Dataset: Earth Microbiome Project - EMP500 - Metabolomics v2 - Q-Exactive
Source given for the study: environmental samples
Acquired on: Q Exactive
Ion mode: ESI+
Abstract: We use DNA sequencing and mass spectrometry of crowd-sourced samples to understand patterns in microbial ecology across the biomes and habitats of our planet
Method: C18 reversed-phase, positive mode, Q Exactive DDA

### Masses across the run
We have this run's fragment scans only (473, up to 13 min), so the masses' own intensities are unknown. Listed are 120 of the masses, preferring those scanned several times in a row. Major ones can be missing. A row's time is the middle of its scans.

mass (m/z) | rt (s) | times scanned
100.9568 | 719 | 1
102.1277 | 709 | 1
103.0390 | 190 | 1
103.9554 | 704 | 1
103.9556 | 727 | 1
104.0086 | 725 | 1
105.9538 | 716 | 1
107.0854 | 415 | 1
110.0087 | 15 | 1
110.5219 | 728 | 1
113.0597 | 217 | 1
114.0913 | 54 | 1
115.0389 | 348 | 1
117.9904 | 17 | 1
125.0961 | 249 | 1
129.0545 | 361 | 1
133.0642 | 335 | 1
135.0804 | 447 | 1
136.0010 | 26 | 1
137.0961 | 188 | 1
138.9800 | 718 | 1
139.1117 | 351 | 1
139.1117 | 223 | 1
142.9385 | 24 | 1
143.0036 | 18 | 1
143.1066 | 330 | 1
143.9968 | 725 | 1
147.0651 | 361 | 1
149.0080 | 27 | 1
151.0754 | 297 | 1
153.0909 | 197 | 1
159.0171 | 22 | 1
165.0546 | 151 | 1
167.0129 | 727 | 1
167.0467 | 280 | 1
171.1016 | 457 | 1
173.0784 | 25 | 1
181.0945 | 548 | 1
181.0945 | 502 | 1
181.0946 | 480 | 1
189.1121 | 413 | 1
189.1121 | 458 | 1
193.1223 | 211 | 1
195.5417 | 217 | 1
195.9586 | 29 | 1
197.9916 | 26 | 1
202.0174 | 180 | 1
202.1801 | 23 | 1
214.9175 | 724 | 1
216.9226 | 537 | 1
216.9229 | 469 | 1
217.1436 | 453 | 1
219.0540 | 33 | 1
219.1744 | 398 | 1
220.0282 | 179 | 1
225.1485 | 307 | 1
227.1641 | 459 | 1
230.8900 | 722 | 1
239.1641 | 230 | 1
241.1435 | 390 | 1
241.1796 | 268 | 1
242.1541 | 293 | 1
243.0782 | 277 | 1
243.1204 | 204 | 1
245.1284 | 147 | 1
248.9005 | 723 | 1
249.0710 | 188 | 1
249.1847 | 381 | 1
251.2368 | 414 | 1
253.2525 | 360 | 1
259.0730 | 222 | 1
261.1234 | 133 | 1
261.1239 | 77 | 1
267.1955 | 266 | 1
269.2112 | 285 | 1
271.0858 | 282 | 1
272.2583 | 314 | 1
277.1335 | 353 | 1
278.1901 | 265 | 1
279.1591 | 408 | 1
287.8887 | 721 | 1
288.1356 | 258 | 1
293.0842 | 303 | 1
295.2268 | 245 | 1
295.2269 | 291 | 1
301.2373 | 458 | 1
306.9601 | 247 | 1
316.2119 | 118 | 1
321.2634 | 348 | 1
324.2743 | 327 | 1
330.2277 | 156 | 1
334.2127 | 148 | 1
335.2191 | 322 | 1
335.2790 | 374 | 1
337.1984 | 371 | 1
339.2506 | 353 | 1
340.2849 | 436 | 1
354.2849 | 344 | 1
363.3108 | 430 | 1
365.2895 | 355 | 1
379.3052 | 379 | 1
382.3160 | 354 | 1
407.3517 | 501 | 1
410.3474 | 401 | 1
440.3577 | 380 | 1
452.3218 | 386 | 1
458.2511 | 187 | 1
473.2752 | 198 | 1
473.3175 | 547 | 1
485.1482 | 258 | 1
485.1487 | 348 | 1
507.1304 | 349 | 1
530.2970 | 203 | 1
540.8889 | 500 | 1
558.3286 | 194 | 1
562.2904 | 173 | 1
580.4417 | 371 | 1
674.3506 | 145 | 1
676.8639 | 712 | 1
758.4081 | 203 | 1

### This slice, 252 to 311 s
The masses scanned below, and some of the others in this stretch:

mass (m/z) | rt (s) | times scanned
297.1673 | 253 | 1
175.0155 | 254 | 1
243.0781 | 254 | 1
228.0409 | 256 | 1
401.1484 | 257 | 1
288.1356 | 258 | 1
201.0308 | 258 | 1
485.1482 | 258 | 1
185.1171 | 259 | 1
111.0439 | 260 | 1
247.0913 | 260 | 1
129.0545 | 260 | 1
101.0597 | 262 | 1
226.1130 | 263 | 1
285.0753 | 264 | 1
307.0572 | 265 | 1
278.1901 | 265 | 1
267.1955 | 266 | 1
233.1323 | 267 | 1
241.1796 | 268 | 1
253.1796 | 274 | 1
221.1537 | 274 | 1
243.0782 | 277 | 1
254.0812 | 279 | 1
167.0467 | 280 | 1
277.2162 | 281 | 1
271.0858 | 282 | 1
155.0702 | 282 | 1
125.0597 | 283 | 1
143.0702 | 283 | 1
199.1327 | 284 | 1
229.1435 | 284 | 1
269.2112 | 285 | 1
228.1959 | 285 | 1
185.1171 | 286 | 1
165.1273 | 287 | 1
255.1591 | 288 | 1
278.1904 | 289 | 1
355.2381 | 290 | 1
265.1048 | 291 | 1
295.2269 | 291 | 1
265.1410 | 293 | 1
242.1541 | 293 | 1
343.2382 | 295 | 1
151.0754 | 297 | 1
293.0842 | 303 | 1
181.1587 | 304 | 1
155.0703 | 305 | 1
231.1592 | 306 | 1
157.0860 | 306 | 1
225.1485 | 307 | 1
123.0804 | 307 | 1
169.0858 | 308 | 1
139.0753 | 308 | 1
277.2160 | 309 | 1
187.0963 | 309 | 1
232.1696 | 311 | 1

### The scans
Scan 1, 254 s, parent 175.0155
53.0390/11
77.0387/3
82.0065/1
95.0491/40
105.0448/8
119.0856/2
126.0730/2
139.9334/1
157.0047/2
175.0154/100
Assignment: Phenylphosphoric acid, C6H7O4P, [M+H]+, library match (level 2). SMILES O=P(O)(O)Oc1ccccc1. Class: Organic acids and derivatives > Organic phosphoric acids and derivatives.
Peak assignments:
- 53.0390 C4H5+
- 77.0387 C6H5+ phenyl
- 95.0491 C6H7O+ (piece *Oc1ccccc1)
- 157.0047 C6H6O3P+ loss of H2O
- 175.0154 precursor

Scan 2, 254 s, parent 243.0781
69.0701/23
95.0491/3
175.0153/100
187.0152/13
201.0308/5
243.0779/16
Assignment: Ion C11H16O4P+, likely [M+H]+ of C11H15O4P; structure open. Class: Organic phosphoric acids and derivatives.
Possible structures for C11H15O4P [M+H]+ (probability):
- CC1(C)COP(=O)(Oc2ccccc2)OC1 (49%)
- CC1(C)CCOP(=O)(Oc2ccccc2)O1 (8%)
- CC1CC(C)OP(=O)(Oc2ccccc2)O1 (3%)
- other (40%)
Peak assignments:
- 69.0701 C5H9+
- 175.0153 C6H8O4P+ loss of C5H8
- 187.0152 C7H8O4P+ loss of C4H8
- 201.0308 C8H10O4P+ loss of C3H6
- 243.0779 precursor

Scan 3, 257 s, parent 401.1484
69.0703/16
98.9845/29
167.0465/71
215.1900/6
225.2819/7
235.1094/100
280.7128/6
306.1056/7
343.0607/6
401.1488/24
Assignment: Tentatively CC1(C)COP(=O)(OCC(C)(C)COP2(=O)OCC(C)(C)CO2)OC1 or a related isomer (C15H30O8P2, [M+H]+).
Possible structures for C15H30O8P2 [M+H]+ (probability):
- CC1(C)COP(=O)(OCC(C)(C)COP2(=O)OCC(C)(C)CO2)OC1 (37%)
- CC1(C)COP(=O)(OCCCCCOP2(=O)OCC(C)(C)CO2)OC1 (in silico) (5%)
- other (58%)
Peak assignments:
- 69.0703 C5H9+
- 98.9845 H4O4P+
- 167.0465 C5H12O4P+
- 235.1094 C10H20O4P+
- 401.1488 precursor

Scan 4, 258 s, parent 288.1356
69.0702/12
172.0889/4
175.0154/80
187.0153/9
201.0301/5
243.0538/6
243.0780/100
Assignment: Losses from the precursor: C2H7N to 243.0780. By mass alone: 69.0702 C5H9+. Formula candidates: C13H23NO4P+, score 0.09. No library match.

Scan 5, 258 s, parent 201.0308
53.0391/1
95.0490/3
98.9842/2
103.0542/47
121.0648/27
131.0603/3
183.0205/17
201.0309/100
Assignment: Losses from the precursor: H2O to 183.0205, HPO3 to 121.0648, H3PO4 to 103.0542. Formula candidates: C8H10O4P+, score 0.87. Top candidate: [M+H]+ of C8H9O4P. Assuming C8H10O4P+: fragments: 183.0205 C8H8O3P+, 121.0648 C8H9O+, 103.0542 C8H7+, 98.9842 H4O4P+, 95.0490 C6H7O+. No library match.

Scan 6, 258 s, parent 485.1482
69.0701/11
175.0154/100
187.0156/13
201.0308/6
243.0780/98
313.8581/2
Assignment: Appears at about the same time as scan 2, and the two masses fit one molecule, C11H15O4P, as [M+H]+ there and [2M+H]+ here. That would make the ion C22H31O8P2+.
Peak assignments:
- 69.0701 C5H9+
- 175.0154 C6H8O4P+
- 187.0156 C7H8O4P+
- 201.0308 C8H10O4P+
- 243.0780 C11H16O4P+

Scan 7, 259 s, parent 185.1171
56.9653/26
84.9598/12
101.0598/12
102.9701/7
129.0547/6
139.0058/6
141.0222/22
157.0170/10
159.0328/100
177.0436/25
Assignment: Ion formula probably C10H17O3+. Another ion of the same compound would help confirm this. Much of the strong signal is not assigned to this ion.

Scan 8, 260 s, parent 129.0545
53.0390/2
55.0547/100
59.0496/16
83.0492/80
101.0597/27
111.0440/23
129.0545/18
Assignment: Ion C6H9O3+, likely [M+H]+ of C6H8O3; structure open. Class: Lactones.
Possible structures for C6H8O3 [M+H]+ (probability):
- Oxepane-2,7-dione, O=C1CCCCC(=O)O1 (14%)
- other (86%)
Peak assignments:
- 55.0547 C4H7+ loss of C2H2O3
- 59.0496 C3H7O+ loss of C3H2O2
- 83.0492 C5H7O+ loss of CH2O2
- 101.0597 C5H9O2+ loss of CO
- 111.0440 C6H7O2+ loss of H2O
- 129.0545 precursor

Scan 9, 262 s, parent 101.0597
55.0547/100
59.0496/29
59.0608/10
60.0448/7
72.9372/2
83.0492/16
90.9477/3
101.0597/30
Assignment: Composition C5H9O2+; not identified further. Class: Lactones.
Peak assignments:
- 55.0547 C4H7+ loss of CH2O2
- 59.0496 C3H7O+ loss of C2H2O
- 83.0492 C5H7O+ loss of H2O
- 101.0597 precursor

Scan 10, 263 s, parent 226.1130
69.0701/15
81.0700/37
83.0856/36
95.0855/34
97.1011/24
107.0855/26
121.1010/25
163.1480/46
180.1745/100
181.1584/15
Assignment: By mass alone: 163.1480 C12H19+. No confident formula. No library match.

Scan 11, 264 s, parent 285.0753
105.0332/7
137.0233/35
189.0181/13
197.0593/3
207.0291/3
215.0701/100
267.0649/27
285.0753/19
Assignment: Ion C16H13O5+, likely [M+H]+ of C16H12O5; structure open. Class: Benzene and substituted derivatives.
Possible structures for C16H12O5 [M+H]+ (probability):
- 2-(4-benzoyl-3-hydroxyphenoxy)prop-2-enoic acid, C=C(Oc1ccc(C(=O)c2ccccc2)c(O)c1)C(=O)O (9%)
- O=C(O)C=COc1ccc(C(=O)c2ccccc2)c(O)c1 (in silico) (7%)
- other (84%)
Peak assignments:
- 105.0332 C7H5O+
- 137.0233 C7H5O3+
- 215.0701 C13H11O3+ loss of C3H2O2
- 267.0649 C16H11O4+ loss of H2O
- 285.0753 precursor

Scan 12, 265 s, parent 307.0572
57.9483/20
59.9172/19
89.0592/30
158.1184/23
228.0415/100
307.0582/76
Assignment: Comes out with scan 11, and the two masses fit one molecule, C16H12O5, as [M+H]+ there and [M+Na]+ here. The ion is then C16H12NaO5+.
Peak assignments:
- 228.0415 C13H8O4+•
- 307.0582 precursor

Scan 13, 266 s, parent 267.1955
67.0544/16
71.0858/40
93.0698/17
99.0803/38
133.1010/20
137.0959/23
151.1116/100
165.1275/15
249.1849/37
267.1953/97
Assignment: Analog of FA 18:3;O; mass difference -28.0313, -C2H4. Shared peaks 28, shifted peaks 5. Formula C16H26O3, [M+H]+. Suggests C2H4 fewer (chain two carbons shorter). The formula is firmer than the structure.
Peak assignments:
- 67.0544 C5H7+
- 71.0858 C5H11+
- 93.0698 C7H9+
- 99.0803 C6H11O+
- 133.1010 C10H13+
- 137.0959 C9H13O+
- 151.1116 C10H15O+
- 165.1275 C11H17O+
- 249.1849 C16H25O2+ loss of H2O
- 267.1953 precursor

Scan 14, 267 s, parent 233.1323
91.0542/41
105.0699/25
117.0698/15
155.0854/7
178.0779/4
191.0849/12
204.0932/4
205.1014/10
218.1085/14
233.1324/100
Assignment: Composition C18H17+; not identified further.
Peak assignments:
- 91.0542 C7H7+
- 105.0699 C8H9+
- 117.0698 C9H9+
- 155.0854 C12H11+ loss of C6H6
- 191.0849 C15H11+ loss of C3H6
- 205.1014 C16H13+ loss of C2H4
- 218.1085 C17H14+•
- 233.1324 precursor

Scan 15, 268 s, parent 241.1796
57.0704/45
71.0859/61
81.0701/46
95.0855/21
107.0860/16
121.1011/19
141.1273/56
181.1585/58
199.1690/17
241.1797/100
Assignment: Composition C14H25O3+; not identified further.
Possible structures for C14H26O4 [M+H-H2O]+ (probability):
- CCCCCCCCC(=O)CCC(O)CC(=O)O (in silico) (9%)
- 6-hydroxy-4-oxotetradecanoic acid, CCCCCCCCC(O)CC(=O)CCC(=O)O (4%)
- other (87%)
Peak assignments:
- 57.0704 C4H9+
- 71.0859 C5H11+
- 81.0701 C6H9+
- 95.0855 C7H11+
- 107.0860 C8H11+
- 121.1011 C9H13+
- 141.1273 C9H17O+
- 181.1585 C12H21O+ loss of C2H4O2
- 199.1690 C12H23O2+ loss of C2H2O
- 241.1797 precursor

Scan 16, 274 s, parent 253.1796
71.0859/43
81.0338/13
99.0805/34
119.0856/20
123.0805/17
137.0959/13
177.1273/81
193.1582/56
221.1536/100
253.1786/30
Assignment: Ion C15H25O3+, likely [M+H]+ of C15H24O3; structure open.
Peak assignments:
- 71.0859 C5H11+
- 81.0338 C5H5O+
- 99.0805 C6H11O+
- 119.0856 C9H11+
- 123.0805 C8H11O+
- 137.0959 C9H13O+
- 177.1273 C12H17O+ loss of C3H8O2
- 193.1582 C13H21O+ loss of C2H4O2
- 221.1536 C14H21O2+ loss of CH4O
- 253.1786 precursor

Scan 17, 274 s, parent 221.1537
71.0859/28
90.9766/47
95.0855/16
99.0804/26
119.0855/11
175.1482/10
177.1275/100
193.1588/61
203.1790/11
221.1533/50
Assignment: Composition C14H21O2+; not identified further.
Peak assignments:
- 71.0859 C5H11+
- 95.0855 C7H11+
- 99.0804 C6H11O+
- 119.0855 C9H11+
- 175.1482 C13H19+ loss of CH2O2
- 177.1275 C12H17O+ loss of C2H4O
- 193.1588 C13H21O+ loss of CO
- 221.1533 precursor

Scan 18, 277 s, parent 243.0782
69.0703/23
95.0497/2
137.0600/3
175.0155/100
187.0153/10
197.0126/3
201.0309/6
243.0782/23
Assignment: Ion C11H16O4P+, likely [M+H]+ of C11H15O4P; structure open.
Possible structures for C11H15O4P [M+H]+ (probability):
- CC1(C)COP(=O)(Oc2ccccc2)OC1 (49%)
- CC1(C)CCOP(=O)(Oc2ccccc2)O1 (8%)
- CC1CC(C)OP(=O)(Oc2ccccc2)O1 (3%)
- other (40%)
Peak assignments:
- 69.0703 C5H9+
- 175.0155 C6H8O4P+ loss of C5H8
- 187.0153 C7H8O4P+ loss of C4H8
- 201.0309 C8H10O4P+ loss of C3H6
- 243.0782 precursor

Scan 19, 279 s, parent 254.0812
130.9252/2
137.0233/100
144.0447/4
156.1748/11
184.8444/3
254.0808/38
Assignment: Composition C15H12NO3+; not identified further.
Peak assignments:
- 137.0233 C7H5O3+
- 144.0447 C9H6NO+
- 254.0808 precursor

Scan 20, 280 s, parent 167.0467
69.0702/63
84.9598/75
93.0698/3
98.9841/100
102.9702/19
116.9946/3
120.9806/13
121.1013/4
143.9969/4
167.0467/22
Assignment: Losses from the precursor: C5H8 to 98.9841, H3PO4 to 69.0702. By mass alone: 69.0702 C5H9+. No confident formula. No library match.

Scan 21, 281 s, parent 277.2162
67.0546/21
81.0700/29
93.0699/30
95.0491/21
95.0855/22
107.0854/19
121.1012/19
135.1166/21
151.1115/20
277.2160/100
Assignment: Composition C18H29O2+; not identified further.
Peak assignments:
- 67.0546 C5H7+
- 81.0700 C6H9+
- 93.0699 C7H9+
- 95.0491 C6H7O+
- 95.0855 C7H11+
- 107.0854 C8H11+
- 121.1012 C9H13+
- 135.1166 C10H15+
- 151.1115 C10H15O+
- 277.2160 precursor

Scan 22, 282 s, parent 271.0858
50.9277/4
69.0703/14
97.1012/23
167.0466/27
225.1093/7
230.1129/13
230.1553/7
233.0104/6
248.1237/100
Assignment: By mass alone: 97.1012 C7H13+, 69.0703 C5H9+. No confident formula. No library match.

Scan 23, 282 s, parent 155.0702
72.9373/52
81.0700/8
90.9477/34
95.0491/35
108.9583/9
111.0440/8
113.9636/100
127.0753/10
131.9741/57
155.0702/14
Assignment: Composition C8H11O3+; not identified further. Much of the strong signal is not assigned to this ion.

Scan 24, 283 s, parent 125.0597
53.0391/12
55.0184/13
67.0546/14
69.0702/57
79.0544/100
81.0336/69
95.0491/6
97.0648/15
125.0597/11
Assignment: Composition C7H9O2+; not identified further.
Peak assignments:
- 53.0391 C4H5+ loss of C3H4O2
- 55.0184 C3H3O+ loss of C4H6O
- 67.0546 C5H7+ loss of C2H2O2
- 69.0702 C5H9+ loss of C2O2
- 79.0544 C6H7+ loss of CH2O2
- 81.0336 C5H5O+ loss of C2H4O
- 95.0491 C6H7O+ loss of CH2O
- 97.0648 C6H9O+ loss of CO
- 125.0597 precursor

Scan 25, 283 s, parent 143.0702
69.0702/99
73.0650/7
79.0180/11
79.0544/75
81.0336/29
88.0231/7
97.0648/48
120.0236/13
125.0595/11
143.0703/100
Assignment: Composition C7H11O3+; not identified further.
Peak assignments:
- 69.0702 C5H9+ loss of C2H2O3
- 73.0650 C4H9O+ loss of C3H2O2
- 79.0180 C5H3O+
- 79.0544 C6H7+ loss of CH2O2 + H2O
- 81.0336 C5H5O+ loss of C2H6O2
- 97.0648 C6H9O+ loss of CH2O2
- 125.0595 C7H9O2+ loss of H2O
- 143.0703 precursor

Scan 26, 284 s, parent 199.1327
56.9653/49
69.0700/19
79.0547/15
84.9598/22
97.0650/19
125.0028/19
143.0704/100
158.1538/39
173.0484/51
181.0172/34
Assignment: Ion formula probably C11H19O3+.

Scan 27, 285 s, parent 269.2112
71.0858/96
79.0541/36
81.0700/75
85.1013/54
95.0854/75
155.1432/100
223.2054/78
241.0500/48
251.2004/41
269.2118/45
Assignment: Composition C16H29O3+; not identified further.
Peak assignments:
- 71.0858 C5H11+
- 79.0541 C6H7+
- 81.0700 C6H9+
- 85.1013 C6H13+
- 95.0854 C7H11+
- 155.1432 C10H19O+
- 223.2054 C15H27O+ loss of CH2O2
- 251.2004 C16H27O2+ loss of H2O
- 269.2118 precursor

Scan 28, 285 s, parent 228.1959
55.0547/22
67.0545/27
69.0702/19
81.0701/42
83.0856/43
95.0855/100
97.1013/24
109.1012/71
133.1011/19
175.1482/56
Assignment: Composition C13H26NO2+; not identified further.
Peak assignments:
- 55.0547 C4H7+
- 67.0545 C5H7+
- 69.0702 C5H9+
- 81.0701 C6H9+
- 83.0856 C6H11+
- 95.0855 C7H11+
- 97.1013 C7H13+
- 109.1012 C8H13+
- 133.1011 C10H13+
- 175.1482 C13H19+ loss of 2 H2O + NH3

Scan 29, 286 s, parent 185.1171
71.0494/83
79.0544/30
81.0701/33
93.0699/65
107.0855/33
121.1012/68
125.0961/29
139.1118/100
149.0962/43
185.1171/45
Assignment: Composition C10H17O3+; not identified further.
Peak assignments:
- 71.0494 C4H7O+
- 79.0544 C6H7+
- 81.0701 C6H9+
- 93.0699 C7H9+ loss of C3H8O3
- 107.0855 C8H11+ loss of C2H6O3
- 121.1012 C9H13+ loss of CH2O2 + H2O
- 125.0961 C8H13O+ loss of C2H4O2
- 139.1118 C9H15O+ loss of CH2O2
- 149.0962 C10H13O+ loss of 2 H2O
- 185.1171 precursor

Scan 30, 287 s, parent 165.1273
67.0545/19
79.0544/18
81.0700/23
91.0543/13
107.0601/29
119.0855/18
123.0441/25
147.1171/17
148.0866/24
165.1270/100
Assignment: Composition C11H17O+; not identified further.
Peak assignments:
- 67.0545 C5H7+ loss of C6H10O
- 79.0544 C6H7+ loss of C5H10O
- 81.0700 C6H9+ loss of C5H8O
- 91.0543 C7H7+ loss of C4H10O
- 119.0855 C9H11+ loss of C2H6O
- 147.1171 C11H15+ loss of H2O
- 165.1270 precursor

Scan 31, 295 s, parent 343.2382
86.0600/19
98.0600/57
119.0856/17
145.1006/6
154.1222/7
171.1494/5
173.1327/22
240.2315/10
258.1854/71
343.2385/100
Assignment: Ion C21H31N2O2+; neutral C21H30N2O2, RDBE 8; structure open.
Peak assignments:
- 86.0600 C4H8NO+
- 98.0600 C5H8NO+
- 119.0856 C9H11+
- 145.1006 C11H13+
- 154.1222 C9H16NO+
- 171.1494 C9H19N2O+
- 173.1327 C13H17+
- 258.1854 C17H24NO+ loss of C4H7NO
- 343.2385 precursor

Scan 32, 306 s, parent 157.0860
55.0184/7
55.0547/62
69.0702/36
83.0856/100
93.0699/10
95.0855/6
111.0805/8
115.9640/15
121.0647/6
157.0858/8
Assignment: Composition C8H13O3+; not identified further.
Peak assignments:
- 55.0184 C3H3O+
- 55.0547 C4H7+
- 69.0702 C5H9+ loss of C3H4O3
- 83.0856 C6H11+ loss of C2H2O3
- 93.0699 C7H9+ loss of CH2O2 + H2O
- 95.0855 C7H11+ loss of CH2O3
- 111.0805 C7H11O+ loss of CH2O2
- 121.0647 C8H9O+ loss of 2 H2O
- 157.0858 precursor

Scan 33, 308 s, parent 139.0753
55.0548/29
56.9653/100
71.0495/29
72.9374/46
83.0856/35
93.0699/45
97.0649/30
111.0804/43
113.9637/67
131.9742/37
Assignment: Composition C8H11O2+; not identified further.
Peak assignments:
- 55.0548 C4H7+ loss of C4H4O2
- 71.0495 C4H7O+ loss of C4H4O
- 83.0856 C6H11+ loss of C2O2
- 93.0699 C7H9+ loss of CH2O2
- 97.0649 C6H9O+ loss of C2H2O
- 111.0804 C7H11O+ loss of CO

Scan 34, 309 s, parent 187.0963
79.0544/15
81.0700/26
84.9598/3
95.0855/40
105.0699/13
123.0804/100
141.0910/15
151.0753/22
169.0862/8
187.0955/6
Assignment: Ion C9H15O4+, likely [M+H]+ of C9H14O4; structure open.
Peak assignments:
- 79.0544 C6H7+
- 81.0700 C6H9+
- 95.0855 C7H11+ loss of C2H4O4
- 105.0699 C8H9+
- 123.0804 C8H11O+ loss of CH2O2 + H2O
- 141.0910 C8H13O2+ loss of CH2O2
- 151.0753 C9H11O2+ loss of 2 H2O
- 169.0862 C9H13O3+ loss of H2O
- 187.0955 precursor

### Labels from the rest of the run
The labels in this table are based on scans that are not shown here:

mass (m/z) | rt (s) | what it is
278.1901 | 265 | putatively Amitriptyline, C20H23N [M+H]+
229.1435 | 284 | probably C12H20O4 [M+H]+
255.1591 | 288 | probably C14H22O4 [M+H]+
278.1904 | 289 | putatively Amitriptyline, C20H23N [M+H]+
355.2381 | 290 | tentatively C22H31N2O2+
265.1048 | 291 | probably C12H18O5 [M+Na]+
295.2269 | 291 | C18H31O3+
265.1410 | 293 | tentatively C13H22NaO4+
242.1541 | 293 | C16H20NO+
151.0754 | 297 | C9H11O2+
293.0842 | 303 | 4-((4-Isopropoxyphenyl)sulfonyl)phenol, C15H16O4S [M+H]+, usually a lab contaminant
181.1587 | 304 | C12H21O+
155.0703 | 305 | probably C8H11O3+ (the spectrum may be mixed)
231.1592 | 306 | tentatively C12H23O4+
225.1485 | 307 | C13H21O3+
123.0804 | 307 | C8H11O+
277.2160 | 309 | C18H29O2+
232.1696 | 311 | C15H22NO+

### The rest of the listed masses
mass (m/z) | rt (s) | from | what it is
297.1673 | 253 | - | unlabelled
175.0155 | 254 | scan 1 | putatively Phenylphosphoric acid, C6H7O4P [M+H]+
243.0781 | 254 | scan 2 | probably C11H15O4P [M+H]+
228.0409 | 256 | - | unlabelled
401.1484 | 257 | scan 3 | tentatively CC1(C)COP(=O)(OCC(C)(C)COP2(=O)OCC(C)(C)CO2)OC1 or an isomer, C15H30O8P2 [M+H]+, usually a lab contaminant
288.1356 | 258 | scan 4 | unlabelled
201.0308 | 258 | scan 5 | unlabelled
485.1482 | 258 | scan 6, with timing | probably [2M+H]+ of the molecule that gives 243.0781 (C11H15O4P)
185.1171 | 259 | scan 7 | tentatively C10H17O3+ (the spectrum may be mixed)
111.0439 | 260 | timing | probably [M+H-H2O]+ of the molecule that gives 129.0545 (C6H8O3)
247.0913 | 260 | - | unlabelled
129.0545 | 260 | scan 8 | probably C6H8O3 [M+H]+
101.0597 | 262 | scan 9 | C5H9O2+
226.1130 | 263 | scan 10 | unlabelled
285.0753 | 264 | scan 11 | probably C16H12O5 [M+H]+
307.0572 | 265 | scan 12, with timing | probably [M+Na]+ of the molecule that gives 285.0753 (C16H12O5)
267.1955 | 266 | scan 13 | probably C16H26O3 [M+H]+
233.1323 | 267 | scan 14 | C18H17+
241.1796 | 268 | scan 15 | C14H25O3+
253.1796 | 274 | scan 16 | probably C15H24O3 [M+H]+
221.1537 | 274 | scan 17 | C14H21O2+
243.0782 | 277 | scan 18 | probably C11H15O4P [M+H]+
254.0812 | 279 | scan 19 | C15H12NO3+
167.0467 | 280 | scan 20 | unlabelled
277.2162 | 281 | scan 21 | C18H29O2+
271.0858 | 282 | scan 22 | unlabelled
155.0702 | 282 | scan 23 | probably C8H11O3+ (the spectrum may be mixed)
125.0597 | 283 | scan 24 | C7H9O2+
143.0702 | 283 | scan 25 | C7H11O3+
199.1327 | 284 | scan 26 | tentatively C11H19O3+
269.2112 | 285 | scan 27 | C16H29O3+
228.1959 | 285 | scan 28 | C13H26NO2+
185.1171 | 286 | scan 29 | C10H17O3+
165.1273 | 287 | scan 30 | C11H17O+
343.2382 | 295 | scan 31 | C21H31N2O2+
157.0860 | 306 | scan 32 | C8H13O3+
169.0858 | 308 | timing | probably [M+H-H2O]+ of the molecule that gives 187.0963 (C9H14O4)
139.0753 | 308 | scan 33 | C8H11O2+
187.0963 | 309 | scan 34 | probably C9H14O4 [M+H]+

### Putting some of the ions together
- At 254 s, 2 masses probably come from one molecule, C11H15O4P: 243.0781 [M+H]+ and 485.1482 [2M+H]+.
- At 260 s, 2 masses probably come from one molecule, C6H8O3: 129.0545 [M+H]+ and 111.0439 [M+H-H2O]+.
- At 264 s, 2 masses probably come from one molecule, C16H12O5: 285.0753 [M+H]+ and 307.0572 [M+Na]+.
- At 309 s, 2 masses probably come from one molecule, C9H14O4: 187.0963 [M+H]+ and 169.0858 [M+H-H2O]+.